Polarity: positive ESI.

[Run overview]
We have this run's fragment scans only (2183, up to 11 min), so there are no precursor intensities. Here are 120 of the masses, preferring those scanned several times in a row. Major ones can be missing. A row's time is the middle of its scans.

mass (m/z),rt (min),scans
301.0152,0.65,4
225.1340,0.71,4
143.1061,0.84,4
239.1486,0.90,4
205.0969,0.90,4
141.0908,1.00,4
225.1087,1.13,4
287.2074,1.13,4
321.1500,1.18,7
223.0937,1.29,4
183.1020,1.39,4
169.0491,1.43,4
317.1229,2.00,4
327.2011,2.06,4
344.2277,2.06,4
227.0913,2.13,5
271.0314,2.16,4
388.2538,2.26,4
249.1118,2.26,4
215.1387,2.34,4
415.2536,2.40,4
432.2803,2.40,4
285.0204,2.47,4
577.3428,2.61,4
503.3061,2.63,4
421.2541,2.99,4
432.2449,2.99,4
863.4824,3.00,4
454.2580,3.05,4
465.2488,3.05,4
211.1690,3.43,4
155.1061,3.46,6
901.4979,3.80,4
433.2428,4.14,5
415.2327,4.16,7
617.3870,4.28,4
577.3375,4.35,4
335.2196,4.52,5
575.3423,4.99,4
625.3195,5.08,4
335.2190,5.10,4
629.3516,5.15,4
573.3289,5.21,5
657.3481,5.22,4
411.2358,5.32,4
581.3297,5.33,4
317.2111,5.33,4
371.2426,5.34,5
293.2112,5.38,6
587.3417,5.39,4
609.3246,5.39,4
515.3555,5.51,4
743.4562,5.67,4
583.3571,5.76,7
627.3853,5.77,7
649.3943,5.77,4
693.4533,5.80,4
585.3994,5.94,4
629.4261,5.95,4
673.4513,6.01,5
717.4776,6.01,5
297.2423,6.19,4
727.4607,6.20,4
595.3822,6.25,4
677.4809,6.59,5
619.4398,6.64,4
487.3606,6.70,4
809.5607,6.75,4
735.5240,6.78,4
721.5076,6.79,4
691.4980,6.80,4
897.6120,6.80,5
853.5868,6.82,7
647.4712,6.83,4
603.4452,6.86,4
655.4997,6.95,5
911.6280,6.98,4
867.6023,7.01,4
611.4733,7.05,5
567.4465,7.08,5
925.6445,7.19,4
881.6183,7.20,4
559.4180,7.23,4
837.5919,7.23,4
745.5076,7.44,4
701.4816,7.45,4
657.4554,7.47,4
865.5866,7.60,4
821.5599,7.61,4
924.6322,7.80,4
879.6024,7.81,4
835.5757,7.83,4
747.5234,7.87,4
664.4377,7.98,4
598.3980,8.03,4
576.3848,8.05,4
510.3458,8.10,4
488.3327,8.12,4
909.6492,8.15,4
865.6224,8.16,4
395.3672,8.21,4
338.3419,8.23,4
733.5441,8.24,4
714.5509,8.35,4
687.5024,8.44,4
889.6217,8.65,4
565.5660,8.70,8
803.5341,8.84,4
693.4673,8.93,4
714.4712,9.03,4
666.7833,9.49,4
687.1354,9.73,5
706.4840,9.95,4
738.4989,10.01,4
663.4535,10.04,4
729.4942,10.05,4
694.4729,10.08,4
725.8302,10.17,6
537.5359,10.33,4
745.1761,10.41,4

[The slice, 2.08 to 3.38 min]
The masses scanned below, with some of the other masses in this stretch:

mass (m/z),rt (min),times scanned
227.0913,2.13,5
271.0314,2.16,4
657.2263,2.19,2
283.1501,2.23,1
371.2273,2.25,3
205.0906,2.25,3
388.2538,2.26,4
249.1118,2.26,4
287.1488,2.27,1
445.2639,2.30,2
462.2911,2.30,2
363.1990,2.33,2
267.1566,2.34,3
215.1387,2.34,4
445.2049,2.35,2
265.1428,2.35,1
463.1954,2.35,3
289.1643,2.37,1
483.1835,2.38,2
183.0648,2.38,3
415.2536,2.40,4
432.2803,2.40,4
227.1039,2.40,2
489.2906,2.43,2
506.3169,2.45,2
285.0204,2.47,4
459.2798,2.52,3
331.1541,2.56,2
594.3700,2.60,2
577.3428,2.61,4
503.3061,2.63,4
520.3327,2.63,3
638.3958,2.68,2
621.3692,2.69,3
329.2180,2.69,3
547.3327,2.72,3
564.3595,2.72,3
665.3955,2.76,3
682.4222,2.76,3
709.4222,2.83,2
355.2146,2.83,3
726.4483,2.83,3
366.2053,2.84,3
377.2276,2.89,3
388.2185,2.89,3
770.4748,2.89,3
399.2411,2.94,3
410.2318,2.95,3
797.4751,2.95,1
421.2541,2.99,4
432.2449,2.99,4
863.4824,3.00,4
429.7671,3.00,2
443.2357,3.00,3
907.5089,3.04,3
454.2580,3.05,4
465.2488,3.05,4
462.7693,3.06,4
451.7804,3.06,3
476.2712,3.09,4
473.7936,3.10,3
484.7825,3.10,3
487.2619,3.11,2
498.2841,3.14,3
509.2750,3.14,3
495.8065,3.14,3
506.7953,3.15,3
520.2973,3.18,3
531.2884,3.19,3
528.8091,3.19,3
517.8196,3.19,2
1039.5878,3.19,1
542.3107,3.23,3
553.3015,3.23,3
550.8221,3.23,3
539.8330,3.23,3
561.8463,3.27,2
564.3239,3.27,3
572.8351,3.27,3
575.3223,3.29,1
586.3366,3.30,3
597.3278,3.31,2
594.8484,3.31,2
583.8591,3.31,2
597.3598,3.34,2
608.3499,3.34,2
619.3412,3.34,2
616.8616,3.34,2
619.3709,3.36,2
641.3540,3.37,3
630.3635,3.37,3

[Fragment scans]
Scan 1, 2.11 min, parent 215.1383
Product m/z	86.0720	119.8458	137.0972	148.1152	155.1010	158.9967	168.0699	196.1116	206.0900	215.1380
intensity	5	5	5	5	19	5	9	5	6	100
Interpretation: Tentative composition C10H19N2O3+. This scan alone may not settle the call.

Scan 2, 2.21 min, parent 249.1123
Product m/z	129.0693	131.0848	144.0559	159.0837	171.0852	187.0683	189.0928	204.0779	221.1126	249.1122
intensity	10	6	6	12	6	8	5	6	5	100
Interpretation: Tentative composition C14H17O4+.

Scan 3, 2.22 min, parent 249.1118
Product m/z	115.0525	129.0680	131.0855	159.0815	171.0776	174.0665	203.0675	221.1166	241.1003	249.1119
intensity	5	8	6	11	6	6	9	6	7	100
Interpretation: Ion formula C14H17O4+; adduct and structure open.

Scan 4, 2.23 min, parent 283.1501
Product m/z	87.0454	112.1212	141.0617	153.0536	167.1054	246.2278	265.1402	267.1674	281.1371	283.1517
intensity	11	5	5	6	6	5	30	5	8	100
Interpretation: Tentative composition C13H24NaO5+. This scan alone may not settle the call.

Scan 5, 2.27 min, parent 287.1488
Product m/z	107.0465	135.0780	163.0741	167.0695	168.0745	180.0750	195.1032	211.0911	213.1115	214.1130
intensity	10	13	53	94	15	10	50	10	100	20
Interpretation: Tentative composition C14H23O6+. This scan alone may not settle the call. Confidence 0.88.
Fragment ions: 167.0695 C9H11O3+ loss of C5H12O3; 213.1115 C11H17O4+ loss of C3H6O2

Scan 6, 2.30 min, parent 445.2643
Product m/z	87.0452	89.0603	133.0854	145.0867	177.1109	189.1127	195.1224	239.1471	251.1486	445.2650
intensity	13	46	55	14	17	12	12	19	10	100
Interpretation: Ion C19H41O11+, likely [M+H]+ of C19H40O11; structure open. Confidence 0.83.
Candidates for C19H40O11 [M+H]+, with the chance of each: OCCOCCOCCOCCOCCOCCOCCOCCOCCOCO, p=0.38; OCCOCCOCCOCC(COCCOCCOCCO)OCCOCCO, p=0.11; COC(O)COCCOCCOCCOCCOCCOCCOCCOCCO, p=0.08; other, p=0.43
Fragment ions: 89.0603 C4H9O2+; 133.0854 C6H13O3+; 177.1109 C8H17O4+; 195.1224 C8H19O5+; 239.1471 C10H23O6+; 251.1486 C11H23O6+ loss of C8H18O5; 445.2650 C19H41O11+ (precursor)

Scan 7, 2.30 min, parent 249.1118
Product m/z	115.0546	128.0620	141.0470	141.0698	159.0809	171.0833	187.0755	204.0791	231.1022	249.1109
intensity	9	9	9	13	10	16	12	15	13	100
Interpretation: Ion formula C14H17O4+; adduct and structure open.

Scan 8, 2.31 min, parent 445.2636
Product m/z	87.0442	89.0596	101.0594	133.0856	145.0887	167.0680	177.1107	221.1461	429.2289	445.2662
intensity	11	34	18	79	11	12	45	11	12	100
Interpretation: Low-mass fragments fit 133.0856 C6H13O3+, 101.0594 C5H9O2+, 89.0596 C4H9O2+, 87.0442 C4H7O2+. Possible markers: 133.0856 (polyethylene glycol unit), 89.0596 (polyethylene glycol unit). Formula: undetermined. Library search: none.

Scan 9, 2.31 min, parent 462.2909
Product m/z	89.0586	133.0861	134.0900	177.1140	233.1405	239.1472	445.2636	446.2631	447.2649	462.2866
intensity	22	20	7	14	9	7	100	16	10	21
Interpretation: Appears at about the same time as scan 6, and the two masses fit one molecule, C19H40O11, as [M+H]+ there and [M+NH4]+ here. The ion is then C19H44NO11+.
Fragment ions: 89.0586 C4H9O2+; 133.0861 C6H13O3+; 177.1140 C11H15NO+•; 239.1472 C10H23O6+; 445.2636 C19H41O11+ loss of NH3; 462.2866 C19H44NO11+ (precursor)

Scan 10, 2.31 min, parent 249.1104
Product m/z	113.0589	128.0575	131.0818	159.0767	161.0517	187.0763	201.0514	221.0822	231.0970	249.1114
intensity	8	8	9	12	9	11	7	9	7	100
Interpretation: Tentative composition C14H17O4+. This scan alone may not settle the call.

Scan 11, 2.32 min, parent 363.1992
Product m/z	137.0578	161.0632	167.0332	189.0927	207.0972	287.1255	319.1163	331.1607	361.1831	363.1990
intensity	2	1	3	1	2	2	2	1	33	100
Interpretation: Tentative composition C15H32NaO8+. Another ion of the same compound would help confirm this.

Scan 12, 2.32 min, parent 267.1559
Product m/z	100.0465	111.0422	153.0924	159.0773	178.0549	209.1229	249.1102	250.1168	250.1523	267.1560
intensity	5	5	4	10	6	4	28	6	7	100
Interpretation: Tentative composition C13H24NaO4+. This scan alone may not settle the call.

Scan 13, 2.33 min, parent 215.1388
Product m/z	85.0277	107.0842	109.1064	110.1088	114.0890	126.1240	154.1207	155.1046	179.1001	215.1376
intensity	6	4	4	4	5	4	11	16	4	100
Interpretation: Tentative composition C10H19N2O3+.

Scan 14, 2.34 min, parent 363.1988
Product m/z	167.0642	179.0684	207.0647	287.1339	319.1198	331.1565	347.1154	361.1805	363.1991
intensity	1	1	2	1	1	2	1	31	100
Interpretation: Ion formula C15H32NaO8+; adduct and structure open. Another ion of the same compound would help confirm this.

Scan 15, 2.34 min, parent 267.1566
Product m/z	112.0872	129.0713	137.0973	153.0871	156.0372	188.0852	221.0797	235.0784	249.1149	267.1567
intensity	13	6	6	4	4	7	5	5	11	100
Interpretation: Tentative composition C13H24NaO4+. This scan alone may not settle the call.

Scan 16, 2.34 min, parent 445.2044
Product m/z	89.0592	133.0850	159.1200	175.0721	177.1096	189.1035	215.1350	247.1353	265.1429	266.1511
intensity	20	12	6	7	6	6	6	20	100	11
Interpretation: Tentatively dihydrophaseic acid 4-O-glucoside, CC(C=CC1(O)C2(C)COC1(C)CC(OC1OC(CO)C(O)C(O)C1O)C2)=CC(=O)O or a related isomer (C21H32O10, [M+H]+). This scan alone may not settle the call. Confidence 0.56.
Fragment ions: 89.0592 C4H9O2+; 133.0850 C6H13O3+; 265.1429 C15H21O4+ loss of C6H12O6; 266.1511 C15H22O4+•

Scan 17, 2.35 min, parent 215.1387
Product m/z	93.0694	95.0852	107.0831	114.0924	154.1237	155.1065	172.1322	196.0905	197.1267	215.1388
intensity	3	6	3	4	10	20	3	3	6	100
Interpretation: [M+H]+ of C10H18N2O3; best candidate, uncertain: Dethiobiotin, CC1NC(=O)NC1CCCCCC(=O)O. Confidence 0.58.
Candidates for C10H18N2O3 [M+H]+, with the chance of each: Dethiobiotin, CC1NC(=O)NC1CCCCCC(=O)O, p=0.58; other, p=0.42
Fragment ions: 93.0694 C7H9+ loss of C3H10N2O3; 95.0852 C7H11+ loss of C3H8N2O3; 155.1065 C9H15O2+ loss of CH4N2O; 172.1322 C9H18NO2+ loss of HNCO; 215.1388 C10H19N2O3+ (precursor)

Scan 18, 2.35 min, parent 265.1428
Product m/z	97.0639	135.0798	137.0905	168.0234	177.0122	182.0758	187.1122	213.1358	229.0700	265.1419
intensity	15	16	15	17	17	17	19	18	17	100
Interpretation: Tentative composition C15H21O4+. Possibly formed in the source.

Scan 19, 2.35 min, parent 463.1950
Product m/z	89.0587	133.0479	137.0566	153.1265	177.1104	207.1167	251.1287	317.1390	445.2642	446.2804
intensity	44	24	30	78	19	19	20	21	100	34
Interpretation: Tentative composition C24H31O9+. This scan alone may not settle the call. Much of the strong signal is not assigned to this ion.

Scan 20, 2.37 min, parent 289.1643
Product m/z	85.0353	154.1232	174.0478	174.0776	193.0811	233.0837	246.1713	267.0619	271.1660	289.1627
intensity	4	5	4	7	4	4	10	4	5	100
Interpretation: Ion formula C14H25O6+; adduct and structure open. This scan alone may not settle the call.

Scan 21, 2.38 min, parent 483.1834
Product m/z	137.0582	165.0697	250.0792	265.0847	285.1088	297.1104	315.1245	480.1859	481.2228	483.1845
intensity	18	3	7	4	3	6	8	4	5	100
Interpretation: Ion formula C21H32NaO11+; adduct and structure open. Another ion of the same compound would help confirm this.

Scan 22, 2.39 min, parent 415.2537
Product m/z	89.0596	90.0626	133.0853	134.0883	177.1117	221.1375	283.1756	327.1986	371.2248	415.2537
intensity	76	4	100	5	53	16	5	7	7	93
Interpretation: C18H38O10, seen as [M+H]+. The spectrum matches Nonaethylene glycol, OCCOCCOCCOCCOCCOCCOCCOCCOCCO (MSI level 2).
Fragment ions: 89.0596 C4H9O2+ (piece *CCOCCO); 133.0853 C6H13O3+ (piece *CCOCCOCCO); 177.1117 C8H17O4+ (piece *CCOCCOCCOCCO); 221.1375 C10H21O5+ (piece *CCOCCOCCOCCOCCO); 371.2248 C16H35O9+ loss of C2H4O; 415.2537 C18H39O10+ (precursor)

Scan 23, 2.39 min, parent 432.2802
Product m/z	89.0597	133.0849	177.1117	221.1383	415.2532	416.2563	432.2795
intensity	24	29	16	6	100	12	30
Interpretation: Appears at about the same time as scan 22, and together they fit one molecule, C18H38O10, as [M+H]+ there and [M+NH4]+ here. [M+NH4]+ of C18H38O10, probably Nonaethylene glycol, OCCOCCOCCOCCOCCOCCOCCOCCOCCO. Confidence 0.87.
Candidates for C18H38O10 [M+NH4]+, with the chance of each: Nonaethylene glycol, OCCOCCOCCOCCOCCOCCOCCOCCOCCO, p=0.87; other, p=0.13
Fragment ions: 89.0597 C4H9O2+ (piece *CCOCCO); 133.0849 C6H13O3+ (piece *CCOCCOCCO); 177.1117 C8H17O4+ (piece *CCOCCOCCOCCO); 221.1383 C10H21O5+ (piece *CCOCCOCCOCCOCCO); 415.2532 C18H39O10+ loss of NH3; 432.2795 C18H42NO10+ (precursor)

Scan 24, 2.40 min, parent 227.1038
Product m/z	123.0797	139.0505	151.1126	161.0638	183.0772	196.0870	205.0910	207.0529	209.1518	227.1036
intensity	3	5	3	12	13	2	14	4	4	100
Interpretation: Formula: undetermined. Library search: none.

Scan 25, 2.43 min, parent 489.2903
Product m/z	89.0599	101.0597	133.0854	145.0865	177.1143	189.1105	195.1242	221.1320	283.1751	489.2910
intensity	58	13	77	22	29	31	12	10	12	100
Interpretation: Ion formula C21H45O12+; adduct and structure open. This scan alone may not settle the call. Confidence 0.91.
Candidates for C21H44O12 [M+H]+, with the chance of each: OCCOCCOCC(COCCOCCO)(COCCOCCO)COCCOCCO, p=0.31; OCCOCCOCCOCC(COCCOCCOCCO)OCCOCCOCCO, p=0.06; COC(O)COCCOCCOCCOCCOCCOCCOCCOCCOCCO, p=0.04; other, p=0.59
Fragment ions: 89.0599 C4H9O2+; 101.0597 C5H9O2+; 133.0854 C6H13O3+; 145.0865 C7H13O3+; 221.1320 C17H17+; 283.1751 C12H27O7+; 489.2910 C21H45O12+ (precursor)

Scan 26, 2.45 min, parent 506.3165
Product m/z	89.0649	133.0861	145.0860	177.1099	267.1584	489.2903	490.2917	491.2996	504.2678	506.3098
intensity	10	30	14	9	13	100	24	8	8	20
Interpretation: Neutral losses: NH3 to 489.2903. Low-mass fragments fit 145.0860 C7H13O3+, 133.0861 C6H13O3+. Possible markers: 133.0861 (polyethylene glycol unit). Formula: undetermined. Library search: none.

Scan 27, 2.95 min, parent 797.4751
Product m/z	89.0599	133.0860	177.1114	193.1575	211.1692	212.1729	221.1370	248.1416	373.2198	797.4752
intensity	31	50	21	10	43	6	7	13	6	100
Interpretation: Tentative composition C35H73O19+. Another ion of the same compound would help confirm this. Confidence 0.65.
Fragment ions: 89.0599 C4H9O2+; 133.0860 C6H13O3+; 177.1114 C8H17O4+; 193.1575 C13H21O+; 211.1692 C13H23O2+; 221.1370 C10H21O5+; 373.2198 C19H33O7+; 797.4752 C35H73O19+ (precursor)

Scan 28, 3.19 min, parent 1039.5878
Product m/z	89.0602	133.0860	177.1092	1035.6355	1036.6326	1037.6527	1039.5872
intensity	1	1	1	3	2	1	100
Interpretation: Low-mass fragments fit 133.0860 C6H13O3+, 89.0602 C4H9O2+. Possible markers: 133.0860 (polyethylene glycol unit), 89.0602 (polyethylene glycol unit). Formula: undetermined. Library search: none.

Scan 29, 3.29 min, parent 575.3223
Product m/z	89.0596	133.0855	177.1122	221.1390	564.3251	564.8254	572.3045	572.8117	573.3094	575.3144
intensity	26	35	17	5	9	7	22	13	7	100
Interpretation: Low-mass fragments fit 133.0855 C6H13O3+, 89.0596 C4H9O2+. Possible markers: 133.0855 (polyethylene glycol unit), 89.0596 (polyethylene glycol unit). Formula: undetermined. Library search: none.

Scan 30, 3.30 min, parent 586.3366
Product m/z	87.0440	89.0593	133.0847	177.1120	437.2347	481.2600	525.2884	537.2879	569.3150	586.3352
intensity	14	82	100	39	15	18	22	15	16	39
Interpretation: Low-mass fragments fit 89.0593 C4H9O2+, 87.0440 C4H7O2+. Possible markers: 89.0593 (polyethylene glycol unit). Formula: undetermined. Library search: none.

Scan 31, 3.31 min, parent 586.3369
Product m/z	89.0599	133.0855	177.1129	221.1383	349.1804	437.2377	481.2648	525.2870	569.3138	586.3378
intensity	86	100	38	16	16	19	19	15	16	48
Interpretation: Low-mass fragments fit 133.0855 C6H13O3+, 89.0599 C4H9O2+. Possible markers: 133.0855 (polyethylene glycol unit), 89.0599 (polyethylene glycol unit). Formula: undetermined. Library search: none.

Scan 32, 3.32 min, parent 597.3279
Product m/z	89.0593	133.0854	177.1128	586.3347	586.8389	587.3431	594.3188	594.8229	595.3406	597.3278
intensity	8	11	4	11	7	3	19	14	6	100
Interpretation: Low-mass fragments fit 133.0854 C6H13O3+, 89.0593 C4H9O2+. Possible markers: 133.0854 (polyethylene glycol unit), 89.0593 (polyethylene glycol unit). Formula: undetermined. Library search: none.

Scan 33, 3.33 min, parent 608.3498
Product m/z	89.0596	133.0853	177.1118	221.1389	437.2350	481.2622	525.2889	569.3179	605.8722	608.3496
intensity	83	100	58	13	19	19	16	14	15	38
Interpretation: Low-mass fragments fit 89.0596 C4H9O2+. Possible markers: 89.0596 (polyethylene glycol unit). Formula: undetermined. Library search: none.

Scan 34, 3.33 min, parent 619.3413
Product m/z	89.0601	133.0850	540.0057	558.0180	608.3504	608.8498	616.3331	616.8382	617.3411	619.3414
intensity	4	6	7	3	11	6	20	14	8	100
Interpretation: Low-mass fragments fit 89.0601 C4H9O2+. Possible markers: 89.0601 (polyethylene glycol unit). Formula: undetermined. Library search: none.

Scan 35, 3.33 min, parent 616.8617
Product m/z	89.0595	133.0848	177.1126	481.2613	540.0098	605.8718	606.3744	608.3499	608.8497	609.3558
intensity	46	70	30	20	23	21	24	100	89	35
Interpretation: Likely inorganic or metal-containing ion. This scan alone may not settle the call. Confidence 0.78.

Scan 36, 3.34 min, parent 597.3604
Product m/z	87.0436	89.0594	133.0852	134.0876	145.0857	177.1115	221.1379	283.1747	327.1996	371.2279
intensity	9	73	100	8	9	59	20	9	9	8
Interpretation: Low-mass fragments fit 145.0857 C7H13O3+, 89.0594 C4H9O2+, 87.0436 C4H7O2+. Possible markers: 89.0594 (polyethylene glycol unit). Formula: undetermined. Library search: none.

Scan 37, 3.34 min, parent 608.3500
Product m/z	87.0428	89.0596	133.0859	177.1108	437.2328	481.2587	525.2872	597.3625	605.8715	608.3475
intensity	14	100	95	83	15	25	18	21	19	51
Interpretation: Low-mass fragments fit 133.0859 C6H13O3+, 89.0596 C4H9O2+. Possible markers: 133.0859 (polyethylene glycol unit), 89.0596 (polyethylene glycol unit). Formula: undetermined. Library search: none.

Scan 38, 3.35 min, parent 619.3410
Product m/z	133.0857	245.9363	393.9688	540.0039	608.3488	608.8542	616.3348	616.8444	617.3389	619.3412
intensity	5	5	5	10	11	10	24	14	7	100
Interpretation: Low-mass fragments fit 133.0857 C6H13O3+. Possible markers: 133.0857 (polyethylene glycol unit). Formula: undetermined. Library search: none.

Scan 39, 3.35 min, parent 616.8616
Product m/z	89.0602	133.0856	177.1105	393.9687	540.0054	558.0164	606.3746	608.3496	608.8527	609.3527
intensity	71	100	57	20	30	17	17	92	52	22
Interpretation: Likely inorganic or metal-containing ion. This scan alone may not settle the call. Confidence 0.78.

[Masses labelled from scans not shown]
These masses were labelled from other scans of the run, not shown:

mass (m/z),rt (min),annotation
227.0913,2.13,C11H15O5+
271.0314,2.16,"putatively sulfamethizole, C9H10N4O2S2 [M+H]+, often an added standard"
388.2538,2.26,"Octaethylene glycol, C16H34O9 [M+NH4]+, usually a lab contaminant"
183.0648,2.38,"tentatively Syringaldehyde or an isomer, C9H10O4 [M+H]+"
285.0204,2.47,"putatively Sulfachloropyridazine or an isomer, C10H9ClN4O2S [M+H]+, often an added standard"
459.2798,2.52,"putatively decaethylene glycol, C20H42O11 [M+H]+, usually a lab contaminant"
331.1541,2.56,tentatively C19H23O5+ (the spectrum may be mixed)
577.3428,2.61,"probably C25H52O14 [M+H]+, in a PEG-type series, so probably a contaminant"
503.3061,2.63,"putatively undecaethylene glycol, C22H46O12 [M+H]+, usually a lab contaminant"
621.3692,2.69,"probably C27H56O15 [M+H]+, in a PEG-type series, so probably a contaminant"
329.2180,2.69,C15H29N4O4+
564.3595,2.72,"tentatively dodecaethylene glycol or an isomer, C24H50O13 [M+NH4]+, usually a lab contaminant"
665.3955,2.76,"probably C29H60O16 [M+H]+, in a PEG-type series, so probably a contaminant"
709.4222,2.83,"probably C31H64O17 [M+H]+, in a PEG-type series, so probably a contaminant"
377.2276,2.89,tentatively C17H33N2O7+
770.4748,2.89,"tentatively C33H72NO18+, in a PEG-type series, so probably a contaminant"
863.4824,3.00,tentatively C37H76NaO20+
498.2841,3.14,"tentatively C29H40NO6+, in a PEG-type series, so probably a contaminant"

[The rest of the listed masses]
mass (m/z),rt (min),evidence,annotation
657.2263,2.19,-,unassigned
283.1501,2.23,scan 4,tentatively C13H24NaO5+
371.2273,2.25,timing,"probably [M+H]+ of the molecule that gives 388.2538 (Octaethylene glycol), usually a lab contaminant"
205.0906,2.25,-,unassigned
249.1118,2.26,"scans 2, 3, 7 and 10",tentatively C14H17O4+
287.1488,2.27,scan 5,tentatively C14H23O6+
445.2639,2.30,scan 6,"probably C19H40O11 [M+H]+, in a PEG-type series, so probably a contaminant"
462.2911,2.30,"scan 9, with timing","probably [M+NH4]+ of the molecule that gives 445.2639 (C19H40O11), in a PEG-type series, so probably a contaminant"
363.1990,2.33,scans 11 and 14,tentatively C15H32NaO8+
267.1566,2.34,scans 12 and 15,tentatively C13H24NaO4+
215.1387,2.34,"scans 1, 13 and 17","tentatively Dethiobiotin, C10H18N2O3 [M+H]+"
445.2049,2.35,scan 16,"tentatively dihydrophaseic acid 4-O-glucoside or an isomer, C21H32O10 [M+H]+"
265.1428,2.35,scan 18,tentatively C15H21O4+
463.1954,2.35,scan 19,tentatively C24H31O9+ (the spectrum may be mixed)
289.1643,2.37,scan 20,probably C14H25O6+
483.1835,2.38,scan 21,probably C21H32NaO11+
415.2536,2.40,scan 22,"putatively Nonaethylene glycol, C18H38O10 [M+H]+, usually a lab contaminant"
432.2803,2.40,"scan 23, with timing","probably [M+NH4]+ of the molecule that gives 415.2536 (putatively Nonaethylene glycol), usually a lab contaminant"
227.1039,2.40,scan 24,unassigned
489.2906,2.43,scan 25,"probably C21H45O12+, in a PEG-type series, so probably a contaminant"
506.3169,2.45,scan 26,unassigned
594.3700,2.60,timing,"probably [M+NH4]+ of the molecule that gives 577.3428 (C25H52O14), in a PEG-type series, so probably a contaminant"
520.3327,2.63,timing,"probably [M+NH4]+ of the molecule that gives 503.3061 (putatively undecaethylene glycol), usually a lab contaminant"
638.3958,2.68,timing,"probably [M+NH4]+ of the molecule that gives 621.3692 (C27H56O15), in a PEG-type series, so probably a contaminant"
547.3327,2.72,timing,"probably [M+H]+ of the molecule that gives 564.3595 (tentatively dodecaethylene glycol or an isomer), usually a lab contaminant"
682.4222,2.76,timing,"probably [M+NH4]+ of the molecule that gives 665.3955 (C29H60O16), in a PEG-type series, so probably a contaminant"
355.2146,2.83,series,"probably an ethoxylated polymer, in a series with steps of C2H4O"
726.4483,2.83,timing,"probably [M+NH4]+ of the molecule that gives 709.4222 (C31H64O17), in a PEG-type series, so probably a contaminant"
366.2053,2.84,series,"probably an ethoxylated polymer, in a series with steps of C2H4O"
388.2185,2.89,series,"probably an ethoxylated polymer, in a series with steps of C2H4O"
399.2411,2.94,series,"probably an ethoxylated polymer, in a series with steps of C2H4O"
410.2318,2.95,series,"probably an ethoxylated polymer, in a series with steps of C2H4O"
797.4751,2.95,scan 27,"tentatively C35H73O19+, in a PEG-type series, so probably a contaminant"
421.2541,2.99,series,"probably an ethoxylated polymer, in a series with steps of C2H4O"
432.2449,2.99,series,"probably an ethoxylated polymer, in a series with steps of C2H4O"
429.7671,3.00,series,"probably an ethoxylated polymer, in a series with steps of C2H4O"
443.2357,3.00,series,"probably an ethoxylated polymer, in a series with steps of C2H4O"
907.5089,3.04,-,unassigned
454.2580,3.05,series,"probably an ethoxylated polymer, in a series with steps of C2H4O"
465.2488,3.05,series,"probably an ethoxylated polymer, in a series with steps of C2H4O"
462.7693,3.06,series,"probably an ethoxylated polymer, in a series with steps of C2H4O"
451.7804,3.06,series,"probably an ethoxylated polymer, in a series with steps of C2H4O"
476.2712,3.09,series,"probably an ethoxylated polymer, in a series with steps of C2H4O"
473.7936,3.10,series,"probably an ethoxylated polymer, in a series with steps of C2H4O"
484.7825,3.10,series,"probably an ethoxylated polymer, in a series with steps of C2H4O"
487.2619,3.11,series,"probably an ethoxylated polymer, in a series with steps of C2H4O"
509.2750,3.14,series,"probably an ethoxylated polymer, in a series with steps of C2H4O"
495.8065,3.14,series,"probably an ethoxylated polymer, in a series with steps of C2H4O"
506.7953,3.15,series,"probably an ethoxylated polymer, in a series with steps of C2H4O"
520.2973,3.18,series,"probably an ethoxylated polymer, in a series with steps of C2H4O"
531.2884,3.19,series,"probably an ethoxylated polymer, in a series with steps of C2H4O"
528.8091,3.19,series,"probably an ethoxylated polymer, in a series with steps of C2H4O"
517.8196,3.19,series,"probably an ethoxylated polymer, in a series with steps of C2H4O"
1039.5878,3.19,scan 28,unassigned
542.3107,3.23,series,"probably an ethoxylated polymer, in a series with steps of C2H4O"
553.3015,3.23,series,"probably an ethoxylated polymer, in a series with steps of C2H4O"
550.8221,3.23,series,"probably an ethoxylated polymer, in a series with steps of C2H4O"
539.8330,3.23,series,"probably an ethoxylated polymer, in a series with steps of C2H4O"
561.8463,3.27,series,"probably an ethoxylated polymer, in a series with steps of C2H4O"
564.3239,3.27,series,"probably an ethoxylated polymer, in a series with steps of C2H4O"
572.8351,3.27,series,"probably an ethoxylated polymer, in a series with steps of C2H4O"
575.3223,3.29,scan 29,unassigned
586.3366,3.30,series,"probably an ethoxylated polymer, in a series with steps of C2H4O"
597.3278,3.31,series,"probably an ethoxylated polymer, in a series with steps of C2H4O"
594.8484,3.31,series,"probably an ethoxylated polymer, in a series with steps of C2H4O"
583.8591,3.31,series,"probably an ethoxylated polymer, in a series with steps of C2H4O"
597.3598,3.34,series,"probably an ethoxylated polymer, in a series with steps of C2H4O"
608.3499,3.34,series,"probably an ethoxylated polymer, in a series with steps of C2H4O"
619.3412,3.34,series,"probably an ethoxylated polymer, in a series with steps of C2H4O"
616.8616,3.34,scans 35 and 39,"probably an inorganic or metal-containing ion, in a PEG-type series, so probably a contaminant"
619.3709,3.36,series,"probably an ethoxylated polymer, in a series with steps of C2H4O"
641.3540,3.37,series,"probably an ethoxylated polymer, in a series with steps of C2H4O"
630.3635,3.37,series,"probably an ethoxylated polymer, in a series with steps of C2H4O"

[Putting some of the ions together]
- At 2.26 min, 2 masses probably come from one molecule, Octaethylene glycol (C16H34O9), usually a lab contaminant: 388.2538 [M+NH4]+ and 371.2273 [M+H]+.
- At 2.30 min, 2 masses probably come from one molecule, C19H40O11, in a PEG-type series, so probably a contaminant: 445.2639 [M+H]+ and 462.2911 [M+NH4]+.
- At 2.40 min, 2 masses probably come from one molecule, putatively Nonaethylene glycol (C18H38O10), usually a lab contaminant: 415.2536 [M+H]+ and 432.2803 [M+NH4]+.
- At 2.61 min, 2 masses probably come from one molecule, C25H52O14, in a PEG-type series, so probably a contaminant: 577.3428 [M+H]+ and 594.3700 [M+NH4]+.
- At 2.63 min, 2 masses probably come from one molecule, putatively undecaethylene glycol (C22H46O12), usually a lab contaminant: 503.3061 [M+H]+ and 520.3327 [M+NH4]+.
- At 2.69 min, 2 masses probably come from one molecule, C27H56O15, in a PEG-type series, so probably a contaminant: 621.3692 [M+H]+ and 638.3958 [M+NH4]+.
- At 2.72 min, 2 masses probably come from one molecule, tentatively dodecaethylene glycol or an isomer (C24H50O13), usually a lab contaminant: 564.3595 [M+NH4]+ and 547.3327 [M+H]+.
- At 2.76 min, 2 masses probably come from one molecule, C29H60O16, in a PEG-type series, so probably a contaminant: 665.3955 [M+H]+ and 682.4222 [M+NH4]+.
- At 2.83 min, 2 masses probably come from one molecule, C31H64O17, in a PEG-type series, so probably a contaminant: 709.4222 [M+H]+ and 726.4483 [M+NH4]+.